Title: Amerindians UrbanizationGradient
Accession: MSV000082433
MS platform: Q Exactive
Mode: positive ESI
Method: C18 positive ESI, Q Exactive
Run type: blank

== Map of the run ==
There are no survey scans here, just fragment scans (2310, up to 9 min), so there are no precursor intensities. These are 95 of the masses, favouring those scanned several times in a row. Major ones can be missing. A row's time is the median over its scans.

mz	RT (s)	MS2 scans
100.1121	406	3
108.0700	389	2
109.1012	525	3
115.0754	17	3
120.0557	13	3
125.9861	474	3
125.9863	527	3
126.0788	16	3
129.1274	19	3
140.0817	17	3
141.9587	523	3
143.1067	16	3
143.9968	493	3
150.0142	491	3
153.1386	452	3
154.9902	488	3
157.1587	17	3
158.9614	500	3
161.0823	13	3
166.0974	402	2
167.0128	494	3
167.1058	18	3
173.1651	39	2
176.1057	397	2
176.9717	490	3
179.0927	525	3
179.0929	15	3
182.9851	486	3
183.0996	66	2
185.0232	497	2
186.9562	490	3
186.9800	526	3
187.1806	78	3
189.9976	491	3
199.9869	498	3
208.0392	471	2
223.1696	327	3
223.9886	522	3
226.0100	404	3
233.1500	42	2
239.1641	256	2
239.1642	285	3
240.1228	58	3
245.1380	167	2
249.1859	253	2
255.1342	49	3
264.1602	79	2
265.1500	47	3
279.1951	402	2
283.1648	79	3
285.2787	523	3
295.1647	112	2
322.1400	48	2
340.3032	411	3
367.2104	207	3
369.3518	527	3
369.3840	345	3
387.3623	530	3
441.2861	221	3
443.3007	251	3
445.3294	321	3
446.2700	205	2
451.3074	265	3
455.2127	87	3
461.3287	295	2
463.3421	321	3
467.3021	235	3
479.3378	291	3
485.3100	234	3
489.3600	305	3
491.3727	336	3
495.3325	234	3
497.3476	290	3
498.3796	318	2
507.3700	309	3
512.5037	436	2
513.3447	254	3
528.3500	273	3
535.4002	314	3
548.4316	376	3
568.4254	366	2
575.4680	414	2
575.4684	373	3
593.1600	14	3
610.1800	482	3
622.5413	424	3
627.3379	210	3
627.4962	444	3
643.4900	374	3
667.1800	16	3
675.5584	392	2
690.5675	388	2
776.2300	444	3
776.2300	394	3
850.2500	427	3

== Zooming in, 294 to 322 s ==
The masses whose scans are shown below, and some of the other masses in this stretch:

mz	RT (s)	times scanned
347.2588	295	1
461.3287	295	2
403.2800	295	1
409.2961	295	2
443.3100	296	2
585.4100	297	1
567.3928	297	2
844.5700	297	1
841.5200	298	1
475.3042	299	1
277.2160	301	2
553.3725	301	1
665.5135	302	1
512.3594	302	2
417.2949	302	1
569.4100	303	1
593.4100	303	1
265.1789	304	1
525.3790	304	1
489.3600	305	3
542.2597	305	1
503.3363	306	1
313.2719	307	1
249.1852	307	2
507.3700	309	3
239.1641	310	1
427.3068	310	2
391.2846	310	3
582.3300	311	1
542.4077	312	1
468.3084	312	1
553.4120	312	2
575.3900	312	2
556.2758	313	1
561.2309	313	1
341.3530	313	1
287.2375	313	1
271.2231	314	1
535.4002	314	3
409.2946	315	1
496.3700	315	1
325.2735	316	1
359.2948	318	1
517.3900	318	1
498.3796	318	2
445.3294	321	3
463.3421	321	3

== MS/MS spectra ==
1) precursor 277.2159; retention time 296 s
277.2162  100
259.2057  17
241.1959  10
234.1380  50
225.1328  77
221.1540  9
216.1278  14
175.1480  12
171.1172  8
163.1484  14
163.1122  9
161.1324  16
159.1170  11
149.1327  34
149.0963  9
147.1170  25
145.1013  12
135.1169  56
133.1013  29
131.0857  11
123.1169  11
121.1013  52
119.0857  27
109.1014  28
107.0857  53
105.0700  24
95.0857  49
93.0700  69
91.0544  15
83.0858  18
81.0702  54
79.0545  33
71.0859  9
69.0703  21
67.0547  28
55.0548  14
The ion is C18H29O2+. Confidence 1.00.
Annotated peaks: 55.0548: C4H7+ | 67.0547: C5H7+ | 69.0703: C5H9+ | 71.0859: C5H11+ | 79.0545: C6H7+ (C12H22O2 lost) | 81.0702: C6H9+ (C12H20O2 lost) | 83.0858: C6H11+ (C12H18O2 lost) | 91.0544: C7H7+ (C11H22O2 lost) | 93.0700: C7H9+ (C11H20O2 lost) | 95.0857: C7H11+ (C11H18O2 lost) | 105.0700: C8H9+ (C10H20O2 lost) | 107.0857: C8H11+ (C10H18O2 lost) | 109.1014: C8H13+ (C10H16O2 lost) | 119.0857: C9H11+ (C9H18O2 lost) | 123.1169: C9H15+ (C9H14O2 lost) | 131.0857: C10H11+ (C8H18O2 lost) | 135.1169: C10H15+ (C8H14O2 lost) | 145.1013: C11H13+ (C7H16O2 lost) | 147.1170: C11H15+ (C7H14O2 lost) | 149.0963: C10H13O+ (C8H16O lost) | 149.1327: C11H17+ (C7H12O2 lost) | 159.1170: C12H15+ (C6H14O2 lost) | 161.1324: C12H17+ (C6H12O2 lost) | 163.1122: C11H15O+ (C7H14O lost) | 163.1484: C12H19+ (C6H10O2 lost) | 175.1480: C13H19+ (C5H10O2 lost) | 221.1540: C14H21O2+ (C4H8 lost) | 241.1959: C18H25+ (2 H2O lost) | 259.2057: C18H27O+ (H2O lost) | 277.2162: precursor

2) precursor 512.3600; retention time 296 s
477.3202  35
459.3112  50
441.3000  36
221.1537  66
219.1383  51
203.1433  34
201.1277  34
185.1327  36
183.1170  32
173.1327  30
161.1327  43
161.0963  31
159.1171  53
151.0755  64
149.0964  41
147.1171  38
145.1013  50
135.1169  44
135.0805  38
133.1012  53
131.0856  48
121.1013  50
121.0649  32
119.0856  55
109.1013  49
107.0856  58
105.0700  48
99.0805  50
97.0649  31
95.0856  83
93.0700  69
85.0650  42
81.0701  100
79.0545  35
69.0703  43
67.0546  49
Ion C28H50NO7+, likely [M+NH4]+ of C28H46O7; structure open. Confidence 0.92.
Annotated peaks: 67.0546: C5H7+ | 69.0703: C5H9+ | 79.0545: C6H7+ | 81.0701: C6H9+ | 85.0650: C5H9O+ | 93.0700: C7H9+ | 95.0856: C7H11+ | 97.0649: C6H9O+ | 99.0805: C6H11O+ | 105.0700: C8H9+ | 107.0856: C8H11+ | 109.1013: C8H13+ | 119.0856: C9H11+ | 121.0649: C8H9O+ | 131.0856: C10H11+ | 135.0805: C9H11O+ | 135.1169: C10H15+ | 145.1013: C11H13+ | 147.1171: C11H15+ | 149.0964: C10H13O+ | 151.0755: C9H11O2+ | 159.1171: C12H15+ | 161.0963: C11H13O+ | 161.1327: C12H17+ | 173.1327: C13H17+ | 183.1170: C14H15+ | 185.1327: C14H17+ | 201.1277: C14H17O+ | 203.1433: C14H19O+ | 219.1383: C14H19O2+ | 221.1537: C14H21O2+ | 441.3000: C28H41O4+ | 459.3112: C28H43O5+ (2 H2O + NH3 lost) | 477.3202: C28H45O6+ (H2O + NH3 lost)
Possible structures for C28H46O7 [M+NH4]+ (probability): Pladienolide A, CCC(O)C(C)C1OC1CC(C)C=CC=C(C)C1OC(=O)CC(O)CCC(C)(O)C(O)C=CC1C, p=0.11 | CCC(O)C(C)C1OC1CC(C)C=CC=CC1OC(=O)C(C)C(O)CCC(C)(O)C(O)C=CC1C, p=0.11 | CC=CCCC(O)C1CCC(C(O)CCCCCC(=O)CCCCC2CC(CC(C)=O)C(=O)O2)O1, p=0.05 | other, p=0.73

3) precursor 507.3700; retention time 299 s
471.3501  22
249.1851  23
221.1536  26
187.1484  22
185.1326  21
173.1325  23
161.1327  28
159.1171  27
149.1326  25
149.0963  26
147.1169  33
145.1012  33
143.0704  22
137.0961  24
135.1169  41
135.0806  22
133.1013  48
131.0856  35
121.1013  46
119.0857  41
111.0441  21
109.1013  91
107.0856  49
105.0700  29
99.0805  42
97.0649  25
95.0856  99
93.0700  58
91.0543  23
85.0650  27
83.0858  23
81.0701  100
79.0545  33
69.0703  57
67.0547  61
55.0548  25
The ion is C30H51O6+. Confidence 1.00.
Annotated peaks: 55.0548: C4H7+ | 67.0547: C5H7+ | 69.0703: C5H9+ | 79.0545: C6H7+ | 81.0701: C6H9+ | 83.0858: C6H11+ | 85.0650: C5H9O+ | 91.0543: C7H7+ | 93.0700: C7H9+ | 95.0856: C7H11+ | 97.0649: C6H9O+ | 99.0805: C6H11O+ | 105.0700: C8H9+ | 107.0856: C8H11+ | 109.1013: C8H13+ | 111.0441: C6H7O2+ | 119.0857: C9H11+ | 131.0856: C10H11+ | 135.0806: C9H11O+ | 135.1169: C10H15+ | 137.0961: C9H13O+ | 143.0704: C7H11O3+ | 145.1012: C11H13+ | 147.1169: C11H15+ | 149.0963: C10H13O+ | 149.1326: C11H17+ | 159.1171: C12H15+ | 161.1327: C12H17+ | 173.1325: C13H17+ | 185.1326: C14H17+ | 187.1484: C14H19+ | 221.1536: C14H21O2+ | 249.1851: C16H25O2+ | 471.3501: C30H47O4+ (2 H2O lost)

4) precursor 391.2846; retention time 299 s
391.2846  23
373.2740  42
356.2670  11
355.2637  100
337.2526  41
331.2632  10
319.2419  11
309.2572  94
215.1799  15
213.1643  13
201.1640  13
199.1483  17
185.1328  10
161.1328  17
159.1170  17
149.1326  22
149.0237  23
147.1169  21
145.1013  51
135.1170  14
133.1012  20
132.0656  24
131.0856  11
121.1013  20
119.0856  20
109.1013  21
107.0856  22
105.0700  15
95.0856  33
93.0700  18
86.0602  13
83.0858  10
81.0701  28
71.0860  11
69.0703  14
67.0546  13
Putatively 12-Ketolithocholic acid (C24H38O4, [M+H]+): CC(CCC(=O)O)C1CCC2C3CCC4CC(O)CCC4(C)C3CC(=O)C12C. Belongs to Lipids and lipid-like molecules / Steroids and steroid derivatives.
Annotated peaks: 67.0546: C5H7+ | 81.0701: C6H9+ | 83.0858: C6H11+ | 93.0700: C7H9+ | 95.0856: C7H11+ | 105.0700: C8H9+ | 107.0856: C8H11+ | 109.1013: C8H13+ | 119.0856: C9H11+ | 131.0856: C10H11+ | 135.1170: C10H15+ | 145.1013: C11H13+ | 147.1169: C11H15+ | 149.1326: C11H17+ | 159.1170: C12H15+ | 161.1328: C12H17+ | 185.1328: C14H17+ | 199.1483: C15H19+ (C9H20O4 lost) | 201.1640: C15H21+ (C9H18O4 lost) | 213.1643: C16H21+ (C8H18O4 lost) | 215.1799: C16H23+ (C8H16O4 lost) | 309.2572: C23H33+ | 319.2419: C24H31+ | 337.2526: C24H33O+ (3 H2O lost) | 355.2637: C24H35O2+ (2 H2O lost) | 373.2740: C24H37O3+ (H2O lost) | 391.2846: precursor

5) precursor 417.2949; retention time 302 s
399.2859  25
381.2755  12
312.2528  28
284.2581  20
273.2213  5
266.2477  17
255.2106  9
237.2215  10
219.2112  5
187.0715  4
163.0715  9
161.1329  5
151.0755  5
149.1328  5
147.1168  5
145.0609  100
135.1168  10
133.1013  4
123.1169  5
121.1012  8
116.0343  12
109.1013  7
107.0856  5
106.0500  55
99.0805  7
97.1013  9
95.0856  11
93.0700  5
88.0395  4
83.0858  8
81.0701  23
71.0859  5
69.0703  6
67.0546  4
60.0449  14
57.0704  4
Ion C21H41N2O6+, likely [M+H]+ of C21H40N2O6; structure open. Confidence 0.97. Likely class: Carboxylic acids and derivatives.
Annotated peaks: 57.0704: C4H9+ | 60.0449: C2H6NO+ | 67.0546: C5H7+ | 69.0703: C5H9+ | 71.0859: C5H11+ | 81.0701: C6H9+ | 83.0858: C6H11+ | 88.0395: C3H6NO2+ | 93.0700: C7H9+ | 95.0856: C7H11+ | 97.1013: C7H13+ | 99.0805: C6H11O+ | 106.0500: C3H8NO3+ | 107.0856: C8H11+ | 109.1013: C8H13+ | 116.0343: C4H6NO3+ | 123.1169: C9H15+ | 135.1168: C10H15+ | 145.0609: C5H9N2O3+ | 147.1168: C11H15+ | 149.1328: C11H17+ | 151.0755: C9H11O2+ | 161.1329: C12H17+ | 163.0715: C5H11N2O4+ | 187.0715: C7H11N2O4+ | 219.2112: C16H27+ (C5H14N2O6 lost) | 237.2215: C16H29O+ (C5H12N2O5 lost) | 255.2106: C19H27+ | 266.2477: C17H32NO+ (C4H9NO5 lost) | 273.2213: C19H29O+ | 284.2581: C17H34NO2+ (C4H7NO4 lost) | 312.2528: C18H34NO3+ (C3H7NO3 lost) | 381.2755: C21H37N2O4+ (2 H2O lost) | 399.2859: C21H39N2O5+ (H2O lost)
Possible structures for C21H40N2O6 [M+H]+ (probability): CCCCCCCCCCCCCC(O)CC(=O)NCC(=O)NC(CO)C(=O)O (in silico), p=0.15 | CC(C)CCCCCCCCCCC(O)CC(=O)NCC(=O)NC(CO)C(=O)O (in silico), p=0.06 | other, p=0.79

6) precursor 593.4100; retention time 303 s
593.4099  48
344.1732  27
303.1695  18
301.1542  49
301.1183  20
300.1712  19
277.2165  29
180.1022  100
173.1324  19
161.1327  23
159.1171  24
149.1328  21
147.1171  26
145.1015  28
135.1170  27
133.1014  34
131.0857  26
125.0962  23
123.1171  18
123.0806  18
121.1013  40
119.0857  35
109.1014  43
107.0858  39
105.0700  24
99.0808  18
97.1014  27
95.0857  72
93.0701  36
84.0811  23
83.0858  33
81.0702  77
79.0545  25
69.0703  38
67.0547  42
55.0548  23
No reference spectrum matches. No confident formula. Fragments with one fitting formula: 173.1324 C13H17+, 161.1327 C12H17+, 159.1171 C12H15+, 149.1328 C11H17+, 147.1171 C11H15+, 145.1015 C11H13+, 135.1170 C10H15+, 131.0857 C10H11+, 123.1171 C9H15+, 119.0857 C9H11+, 109.1014 C8H13+, 107.0858 C8H11+, 105.0700 C8H9+, 97.1014 C7H13+, 95.0857 C7H11+, 93.0701 C7H9+, 84.0811 C5H10N+, 83.0858 C6H11+, 81.0702 C6H9+, 79.0545 C6H7+, 69.0703 C5H9+, 67.0547 C5H7+, 55.0548 C4H7+. Commonly read as 84.0811 (lysine or pipecolate immonium), though other structures fit.

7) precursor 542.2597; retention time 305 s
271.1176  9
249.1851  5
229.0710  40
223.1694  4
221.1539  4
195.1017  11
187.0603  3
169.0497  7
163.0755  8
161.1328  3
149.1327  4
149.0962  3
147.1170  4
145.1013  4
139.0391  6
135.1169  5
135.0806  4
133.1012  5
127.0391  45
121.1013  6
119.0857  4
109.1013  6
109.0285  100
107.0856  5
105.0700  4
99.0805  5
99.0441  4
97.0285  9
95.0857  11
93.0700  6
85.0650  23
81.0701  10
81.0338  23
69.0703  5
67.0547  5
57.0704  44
Ion C26H40NO11+, likely [M+NH4]+ of C26H36O11; structure open. Confidence 0.99.
Annotated peaks: 57.0704: C4H9+ | 67.0547: C5H7+ | 69.0703: C5H9+ | 81.0338: C5H5O+ | 81.0701: C6H9+ | 85.0650: C5H9O+ | 93.0700: C7H9+ | 95.0857: C7H11+ | 97.0285: C5H5O2+ | 99.0805: C6H11O+ | 107.0856: C8H11+ | 109.0285: C6H5O2+ | 109.1013: C8H13+ | 119.0857: C9H11+ | 127.0391: C6H7O3+ | 135.1169: C10H15+ | 139.0391: C7H7O3+ | 149.1327: C11H17+ | 163.0755: C10H11O2+ | 169.0497: C8H9O4+ | 195.1017: C11H15O3+ | 221.1539: C14H21O2+ | 223.1694: C14H23O2+ | 229.0710: C10H13O6+ | 249.1851: C16H25O2+ | 271.1176: C13H19O6+

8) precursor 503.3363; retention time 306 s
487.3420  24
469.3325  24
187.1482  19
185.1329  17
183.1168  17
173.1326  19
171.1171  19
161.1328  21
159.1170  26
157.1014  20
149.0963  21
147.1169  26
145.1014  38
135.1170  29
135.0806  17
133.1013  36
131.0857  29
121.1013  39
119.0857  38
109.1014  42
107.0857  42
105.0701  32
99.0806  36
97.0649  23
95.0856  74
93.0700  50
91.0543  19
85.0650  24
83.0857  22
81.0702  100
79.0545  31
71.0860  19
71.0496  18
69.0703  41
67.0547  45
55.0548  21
The ion is C30H47O6+. Confidence 0.99.
Annotated peaks: 55.0548: C4H7+ | 67.0547: C5H7+ | 69.0703: C5H9+ | 71.0496: C4H7O+ | 71.0860: C5H11+ | 79.0545: C6H7+ | 81.0702: C6H9+ | 83.0857: C6H11+ | 85.0650: C5H9O+ | 91.0543: C7H7+ | 93.0700: C7H9+ | 95.0856: C7H11+ | 97.0649: C6H9O+ | 99.0806: C6H11O+ | 105.0701: C8H9+ | 107.0857: C8H11+ | 109.1014: C8H13+ | 119.0857: C9H11+ | 131.0857: C10H11+ | 135.0806: C9H11O+ | 135.1170: C10H15+ | 145.1014: C11H13+ | 147.1169: C11H15+ | 149.0963: C10H13O+ | 157.1014: C12H13+ | 159.1170: C12H15+ | 161.1328: C12H17+ | 171.1171: C13H15+ | 173.1326: C13H17+ | 183.1168: C14H15+ | 185.1329: C14H17+ | 187.1482: C14H19+

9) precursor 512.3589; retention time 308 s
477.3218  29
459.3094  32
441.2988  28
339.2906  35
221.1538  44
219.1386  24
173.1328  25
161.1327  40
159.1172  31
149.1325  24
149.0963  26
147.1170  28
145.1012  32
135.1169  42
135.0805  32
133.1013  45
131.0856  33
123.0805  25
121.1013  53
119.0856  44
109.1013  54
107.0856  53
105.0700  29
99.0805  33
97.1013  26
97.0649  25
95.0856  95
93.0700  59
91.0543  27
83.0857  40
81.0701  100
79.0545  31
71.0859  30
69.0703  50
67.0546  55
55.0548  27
Ion C28H50NO7+, likely [M+NH4]+ of C28H46O7; structure open. Confidence 0.91.
Annotated peaks: 55.0548: C4H7+ | 67.0546: C5H7+ | 69.0703: C5H9+ | 71.0859: C5H11+ | 79.0545: C6H7+ | 81.0701: C6H9+ | 83.0857: C6H11+ | 91.0543: C7H7+ | 93.0700: C7H9+ | 95.0856: C7H11+ | 97.0649: C6H9O+ | 97.1013: C7H13+ | 99.0805: C6H11O+ | 105.0700: C8H9+ | 107.0856: C8H11+ | 109.1013: C8H13+ | 119.0856: C9H11+ | 123.0805: C8H11O+ | 131.0856: C10H11+ | 135.0805: C9H11O+ | 135.1169: C10H15+ | 145.1012: C11H13+ | 147.1170: C11H15+ | 149.0963: C10H13O+ | 149.1325: C11H17+ | 159.1172: C12H15+ | 161.1327: C12H17+ | 173.1328: C13H17+ | 219.1386: C14H19O2+ | 221.1538: C14H21O2+ | 339.2906: C21H39O3+ (C7H11NO4 lost) | 441.2988: C28H41O4+ | 459.3094: C28H43O5+ (2 H2O + NH3 lost) | 477.3218: C28H45O6+ (H2O + NH3 lost)
Possible structures for C28H46O7 [M+NH4]+ (probability): Pladienolide A, CCC(O)C(C)C1OC1CC(C)C=CC=C(C)C1OC(=O)CC(O)CCC(C)(O)C(O)C=CC1C, p=0.11 | CCC(O)C(C)C1OC1CC(C)C=CC=CC1OC(=O)C(C)C(O)CCC(C)(O)C(O)C=CC1C, p=0.11 | CC=CCCC(O)C1CCC(C(O)CCCCCC(=O)CCCCC2CC(CC(C)=O)C(=O)O2)O1, p=0.05 | other, p=0.73

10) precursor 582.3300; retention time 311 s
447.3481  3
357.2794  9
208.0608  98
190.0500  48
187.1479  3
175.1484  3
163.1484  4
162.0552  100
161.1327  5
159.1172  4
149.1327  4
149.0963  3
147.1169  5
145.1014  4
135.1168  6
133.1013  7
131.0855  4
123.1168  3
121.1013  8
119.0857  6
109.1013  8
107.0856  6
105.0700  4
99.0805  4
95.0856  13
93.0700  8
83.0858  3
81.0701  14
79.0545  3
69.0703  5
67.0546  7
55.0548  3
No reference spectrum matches. Ranked ion formulas (unconfirmed): C30H48NO10+ 0.12. Fragments with one fitting formula: 161.1327 C12H17+, 135.1168 C10H15+, 119.0857 C9H11+, 109.1013 C8H13+, 107.0856 C8H11+, 95.0856 C7H11+, 93.0700 C7H9+, 81.0701 C6H9+, 67.0546 C5H7+.

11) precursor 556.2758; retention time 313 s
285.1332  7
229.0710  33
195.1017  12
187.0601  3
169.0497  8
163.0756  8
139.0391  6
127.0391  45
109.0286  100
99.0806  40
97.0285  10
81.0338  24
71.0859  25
Ion C27H42NO11+, likely [M+NH4]+ of C27H38O11; structure open. Confidence 0.98.
Annotated peaks: 71.0859: C5H11+ | 81.0338: C5H5O+ | 97.0285: C5H5O2+ | 99.0806: C6H11O+ | 109.0286: C6H5O2+ | 127.0391: C6H7O3+ | 139.0391: C7H7O3+ | 163.0756: C10H11O2+ | 169.0497: C8H9O4+ | 195.1017: C11H15O3+ | 229.0710: C10H13O6+ | 285.1332: C14H21O6+

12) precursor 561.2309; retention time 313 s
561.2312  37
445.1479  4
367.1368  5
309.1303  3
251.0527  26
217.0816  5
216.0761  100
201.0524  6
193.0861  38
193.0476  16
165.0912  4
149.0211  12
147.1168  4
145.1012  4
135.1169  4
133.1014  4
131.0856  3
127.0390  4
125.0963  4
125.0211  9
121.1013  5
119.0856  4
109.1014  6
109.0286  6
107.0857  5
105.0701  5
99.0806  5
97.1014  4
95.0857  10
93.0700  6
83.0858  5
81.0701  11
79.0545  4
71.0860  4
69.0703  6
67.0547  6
Appears at about the same time as scan 11, and together they fit one molecule, C27H38O11, as [M+NH4]+ there and [M+Na]+ here. The ion is then C27H38NaO11+.
Annotated peaks: 67.0547: C5H7+ | 69.0703: C5H9+ | 81.0701: C6H9+ | 83.0858: C6H11+ | 93.0700: C7H9+ | 95.0857: C7H11+ | 97.1014: C7H13+ | 99.0806: C6H11O+ | 105.0701: C8H9+ | 107.0857: C8H11+ | 109.0286: C6H5O2+ | 109.1014: C8H13+ | 119.0856: C9H11+ | 125.0211: C4H6NaO3+ | 127.0390: C6H7O3+ | 135.1169: C10H15+ | 145.1012: C11H13+ | 149.0211: C6H6NaO3+ | 165.0912: C10H13O2+ | 193.0476: C8H10NaO4+ | 193.0861: C11H13O3+ | 201.0524: C10H10NaO3+ | 216.0761: C11H13NaO3+• | 251.0527: C10H12NaO6+ | 445.1479: C21H26NaO9+ (C6H12O2 lost) | 561.2312: precursor

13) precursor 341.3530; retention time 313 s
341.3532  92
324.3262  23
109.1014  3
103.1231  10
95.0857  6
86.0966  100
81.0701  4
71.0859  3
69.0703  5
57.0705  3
Ion C21H45N2O+, likely [M+H]+ of C21H44N2O; structure open. Confidence 0.98. Likely class: Fatty Acyls.
Annotated peaks: 69.0703: C5H9+ | 81.0701: C6H9+ | 86.0966: C5H12N+ | 95.0857: C7H11+ | 103.1231: C5H15N2+ | 324.3262: C21H42NO+ (NH3 lost) | 341.3532: precursor
Possible structures for C21H44N2O [M+H]+ (probability): N-(5-aminopentyl)hexadecanamide, CCCCCCCCCCCCCCCC(=O)NCCCCCN (in silico), p=0.11 | other, p=0.89

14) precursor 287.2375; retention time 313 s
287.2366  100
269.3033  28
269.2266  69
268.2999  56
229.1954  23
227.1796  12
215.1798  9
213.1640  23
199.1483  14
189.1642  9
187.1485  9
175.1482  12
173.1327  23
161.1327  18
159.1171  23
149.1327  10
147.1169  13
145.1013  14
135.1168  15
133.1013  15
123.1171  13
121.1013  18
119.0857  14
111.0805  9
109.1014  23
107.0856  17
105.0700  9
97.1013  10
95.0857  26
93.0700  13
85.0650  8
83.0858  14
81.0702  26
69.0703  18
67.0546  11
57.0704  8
The ion is C20H31O+. Confidence 0.99. Likely class: Steroids and steroid derivatives.
Annotated peaks: 57.0704: C4H9+ | 67.0546: C5H7+ | 69.0703: C5H9+ | 81.0702: C6H9+ | 83.0858: C6H11+ | 85.0650: C5H9O+ | 93.0700: C7H9+ (C13H22O lost) | 95.0857: C7H11+ (C13H20O lost) | 97.1013: C7H13+ (C13H18O lost) | 105.0700: C8H9+ (C12H22O lost) | 107.0856: C8H11+ (C12H20O lost) | 109.1014: C8H13+ (C12H18O lost) | 111.0805: C7H11O+ (C13H20 lost) | 119.0857: C9H11+ (C11H20O lost) | 123.1171: C9H15+ (C11H16O lost) | 135.1168: C10H15+ (C10H16O lost) | 145.1013: C11H13+ (C9H18O lost) | 147.1169: C11H15+ (C9H16O lost) | 149.1327: C11H17+ (C9H14O lost) | 159.1171: C12H15+ (C8H16O lost) | 161.1327: C12H17+ (C8H14O lost) | 173.1327: C13H17+ (C7H14O lost) | 175.1482: C13H19+ (C7H12O lost) | 187.1485: C14H19+ (C6H12O lost) | 189.1642: C14H21+ (C6H10O lost) | 199.1483: C15H19+ (C5H12O lost) | 213.1640: C16H21+ (C4H10O lost) | 215.1798: C16H23+ (C4H8O lost) | 227.1796: C17H23+ (C3H8O lost) | 229.1954: C17H25+ (C3H6O lost) | 269.2266: C20H29+ (H2O lost) | 287.2366: precursor

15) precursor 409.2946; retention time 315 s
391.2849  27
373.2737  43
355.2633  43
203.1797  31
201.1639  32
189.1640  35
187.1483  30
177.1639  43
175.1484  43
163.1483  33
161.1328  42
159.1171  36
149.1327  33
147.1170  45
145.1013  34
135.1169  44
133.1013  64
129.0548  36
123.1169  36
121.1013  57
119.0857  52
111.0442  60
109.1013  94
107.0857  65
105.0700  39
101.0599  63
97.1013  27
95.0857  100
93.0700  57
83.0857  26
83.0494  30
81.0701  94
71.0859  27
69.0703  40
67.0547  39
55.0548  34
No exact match. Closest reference: FA 20:4;O ([M+H]+ 321.2424), shifted by +88.0524 (+C4H8O2). That gives C24H40O5 ([M+H]+). Treat the relationship as a lead only.
Annotated peaks: 55.0548: C4H7+ | 67.0547: C5H7+ | 69.0703: C5H9+ | 71.0859: C5H11+ | 81.0701: C6H9+ | 83.0494: C5H7O+ | 83.0857: C6H11+ | 93.0700: C7H9+ | 95.0857: C7H11+ | 101.0599: C5H9O2+ | 105.0700: C8H9+ | 107.0857: C8H11+ | 109.1013: C8H13+ | 111.0442: C6H7O2+ | 119.0857: C9H11+ | 123.1169: C9H15+ | 129.0548: C6H9O3+ | 135.1169: C10H15+ | 145.1013: C11H13+ | 147.1170: C11H15+ | 149.1327: C11H17+ | 159.1171: C12H15+ | 161.1328: C12H17+ | 175.1484: C13H19+ | 177.1639: C13H21+ | 187.1483: C14H19+ | 355.2633: C24H35O2+ (3 H2O lost) | 373.2737: C24H37O3+ (2 H2O lost) | 391.2849: C24H39O4+ (H2O lost)

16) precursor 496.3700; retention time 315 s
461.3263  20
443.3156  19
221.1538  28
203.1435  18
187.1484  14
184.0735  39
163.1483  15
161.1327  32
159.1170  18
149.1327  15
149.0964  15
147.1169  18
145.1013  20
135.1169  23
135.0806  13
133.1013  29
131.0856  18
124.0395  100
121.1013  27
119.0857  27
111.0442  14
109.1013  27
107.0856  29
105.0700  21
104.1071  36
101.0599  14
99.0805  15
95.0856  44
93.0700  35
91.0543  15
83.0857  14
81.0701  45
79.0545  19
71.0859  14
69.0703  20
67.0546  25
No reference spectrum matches. No confident formula. Fragments with one fitting formula: 163.1483 C12H19+, 161.1327 C12H17+, 159.1170 C12H15+, 149.1327 C11H17+, 147.1169 C11H15+, 145.1013 C11H13+, 135.1169 C10H15+, 131.0856 C10H11+, 119.0857 C9H11+, 109.1013 C8H13+, 107.0856 C8H11+, 105.0700 C8H9+, 104.1071 C5H14NO+, 95.0856 C7H11+, 93.0700 C7H9+, 91.0543 C7H7+, 83.0857 C6H11+, 81.0701 C6H9+, 79.0545 C6H7+, 71.0859 C5H11+, 69.0703 C5H9+, 67.0546 C5H7+. Commonly read as 104.1071 (choline), though other structures fit.

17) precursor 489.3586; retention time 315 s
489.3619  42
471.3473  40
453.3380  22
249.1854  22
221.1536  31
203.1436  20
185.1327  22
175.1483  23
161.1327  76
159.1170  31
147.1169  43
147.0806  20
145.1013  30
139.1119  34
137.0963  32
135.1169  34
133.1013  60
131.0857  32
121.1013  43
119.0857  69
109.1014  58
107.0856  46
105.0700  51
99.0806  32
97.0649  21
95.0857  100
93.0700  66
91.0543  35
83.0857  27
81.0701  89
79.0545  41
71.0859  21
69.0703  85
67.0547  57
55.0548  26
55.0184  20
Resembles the [M+H]+ spectrum of a known compound (CC(C(O)C=CC(C)(C)O)C1CCC2(C)C3C(=O)C=C4C(CCC(O)C4(C)C)C3(C)CCC12C, m/z 473.3625); the precursor differs by +O. Likely C30H48O5, observed as [M+H]+. Reads as an extra oxygen (hydroxylated or oxidized form). The scaffold is a hypothesis.
Annotated peaks: 55.0548: C4H7+ | 67.0547: C5H7+ | 69.0703: C5H9+ | 79.0545: C6H7+ | 81.0701: C6H9+ | 83.0857: C6H11+ | 91.0543: C7H7+ | 93.0700: C7H9+ | 95.0857: C7H11+ | 97.0649: C6H9O+ | 99.0806: C6H11O+ | 105.0700: C8H9+ | 107.0856: C8H11+ | 109.1014: C8H13+ | 119.0857: C9H11+ | 131.0857: C10H11+ | 135.1169: C10H15+ | 137.0963: C9H13O+ | 139.1119: C9H15O+ | 145.1013: C11H13+ | 147.0806: C10H11O+ | 147.1169: C11H15+ | 159.1170: C12H15+ | 161.1327: C12H17+ | 175.1483: C13H19+ | 185.1327: C14H17+ | 203.1436: C14H19O+ | 489.3619: precursor

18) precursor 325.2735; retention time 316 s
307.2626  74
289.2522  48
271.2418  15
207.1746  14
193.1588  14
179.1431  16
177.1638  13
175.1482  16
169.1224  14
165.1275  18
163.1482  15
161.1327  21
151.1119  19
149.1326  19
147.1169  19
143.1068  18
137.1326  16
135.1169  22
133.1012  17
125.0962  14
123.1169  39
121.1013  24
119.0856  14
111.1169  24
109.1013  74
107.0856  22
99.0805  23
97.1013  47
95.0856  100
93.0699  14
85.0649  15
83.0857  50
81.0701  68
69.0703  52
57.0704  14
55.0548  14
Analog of FA 18:2; mass difference +44.0262, +C2H4O. Formula C20H36O3, [M+H]+. The scaffold is a hypothesis.
Annotated peaks: 57.0704: C4H9+ | 69.0703: C5H9+ | 81.0701: C6H9+ | 83.0857: C6H11+ | 93.0699: C7H9+ | 95.0856: C7H11+ | 97.1013: C7H13+ | 99.0805: C6H11O+ | 107.0856: C8H11+ | 109.1013: C8H13+ | 111.1169: C8H15+ | 119.0856: C9H11+ | 123.1169: C9H15+ | 125.0962: C8H13O+ | 135.1169: C10H15+ (C10H22O3 lost) | 137.1326: C10H17+ (C10H20O3 lost) | 143.1068: C8H15O2+ (C12H22O lost) | 147.1169: C11H15+ | 149.1326: C11H17+ (C9H20O3 lost) | 151.1119: C10H15O+ (C10H22O2 lost) | 161.1327: C12H17+ | 163.1482: C12H19+ (C8H18O3 lost) | 165.1275: C11H17O+ (C9H20O2 lost) | 169.1224: C10H17O2+ (C10H20O lost) | 175.1482: C13H19+ | 179.1431: C12H19O+ (C8H18O2 lost) | 193.1588: C13H21O+ (C7H16O2 lost) | 207.1746: C14H23O+ (C6H14O2 lost) | 289.2522: C20H33O+ (2 H2O lost) | 307.2626: C20H35O2+ (H2O lost)

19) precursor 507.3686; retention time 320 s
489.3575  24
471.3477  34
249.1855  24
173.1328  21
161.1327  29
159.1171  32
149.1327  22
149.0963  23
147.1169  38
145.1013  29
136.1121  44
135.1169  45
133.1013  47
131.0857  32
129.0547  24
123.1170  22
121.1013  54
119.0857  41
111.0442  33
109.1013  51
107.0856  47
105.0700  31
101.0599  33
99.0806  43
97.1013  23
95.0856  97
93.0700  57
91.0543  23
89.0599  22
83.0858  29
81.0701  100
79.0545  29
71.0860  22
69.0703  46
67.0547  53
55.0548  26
Level 3: related to the [M+H]+ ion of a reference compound, CC(C(O)C=CC(C)(C)O)C1CCC2(C)C3C(=O)C=C4C(CCC(O)C4(C)C)C3(C)CCC12C, with +H2O2 (+34.0055 Da). So [M+H]+ of C30H50O6. The formula is firmer than the structure.
Annotated peaks: 55.0548: C4H7+ | 67.0547: C5H7+ | 69.0703: C5H9+ | 79.0545: C6H7+ | 81.0701: C6H9+ | 83.0858: C6H11+ | 91.0543: C7H7+ | 93.0700: C7H9+ | 95.0856: C7H11+ | 101.0599: C5H9O2+ | 105.0700: C8H9+ | 107.0856: C8H11+ | 109.1013: C8H13+ | 119.0857: C9H11+ | 123.1170: C9H15+ | 129.0547: C6H9O3+ | 131.0857: C10H11+ | 135.1169: C10H15+ | 145.1013: C11H13+ | 147.1169: C11H15+ | 149.0963: C10H13O+ | 149.1327: C11H17+ | 159.1171: C12H15+ | 161.1327: C12H17+ | 173.1328: C13H17+

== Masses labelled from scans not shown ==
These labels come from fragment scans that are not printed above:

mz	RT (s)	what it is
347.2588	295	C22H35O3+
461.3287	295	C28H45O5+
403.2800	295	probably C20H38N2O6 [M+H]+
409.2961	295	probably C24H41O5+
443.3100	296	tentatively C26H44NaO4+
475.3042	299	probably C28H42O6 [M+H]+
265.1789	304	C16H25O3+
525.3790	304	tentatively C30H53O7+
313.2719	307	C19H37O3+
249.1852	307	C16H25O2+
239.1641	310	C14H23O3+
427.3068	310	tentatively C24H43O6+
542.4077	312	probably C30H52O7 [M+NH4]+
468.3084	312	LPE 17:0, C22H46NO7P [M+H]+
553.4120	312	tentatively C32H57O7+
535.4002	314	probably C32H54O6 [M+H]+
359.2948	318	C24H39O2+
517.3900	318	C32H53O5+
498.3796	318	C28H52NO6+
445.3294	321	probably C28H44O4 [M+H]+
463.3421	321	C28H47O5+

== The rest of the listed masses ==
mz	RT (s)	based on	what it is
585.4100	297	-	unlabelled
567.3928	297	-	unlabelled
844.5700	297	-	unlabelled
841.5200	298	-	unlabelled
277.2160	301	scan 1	C18H29O2+
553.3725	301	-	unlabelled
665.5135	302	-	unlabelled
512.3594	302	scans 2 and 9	probably C28H46O7 [M+NH4]+
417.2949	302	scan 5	probably C21H40N2O6 [M+H]+
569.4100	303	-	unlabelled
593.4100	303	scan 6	unlabelled
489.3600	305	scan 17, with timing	probably [M+H-H2O]+ of the molecule that gives 507.3700 (C30H50O6)
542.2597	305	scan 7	probably C26H36O11 [M+NH4]+
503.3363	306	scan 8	C30H47O6+
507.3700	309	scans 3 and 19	probably C30H50O6 [M+H]+
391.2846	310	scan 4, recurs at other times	putatively 12-Ketolithocholic acid, C24H38O4 [M+H]+ (perhaps background, or a peak's tail)
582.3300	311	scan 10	unlabelled
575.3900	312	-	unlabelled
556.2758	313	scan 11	probably C27H38O11 [M+NH4]+
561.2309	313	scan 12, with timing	probably [M+Na]+ of the molecule that gives 556.2758 (C27H38O11)
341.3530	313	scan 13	probably C21H44N2O [M+H]+
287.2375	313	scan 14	C20H31O+
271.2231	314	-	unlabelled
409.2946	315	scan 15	probably C24H40O5 [M+H]+
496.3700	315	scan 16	unlabelled
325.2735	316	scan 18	probably C20H36O3 [M+H]+

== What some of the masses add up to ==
- At 309 s, 2 masses probably come from one molecule, C30H50O6: 507.3700 [M+H]+ and 489.3600 [M+H-H2O]+.
- At 313 s, 2 masses probably come from one molecule, C27H38O11: 556.2758 [M+NH4]+ and 561.2309 [M+Na]+.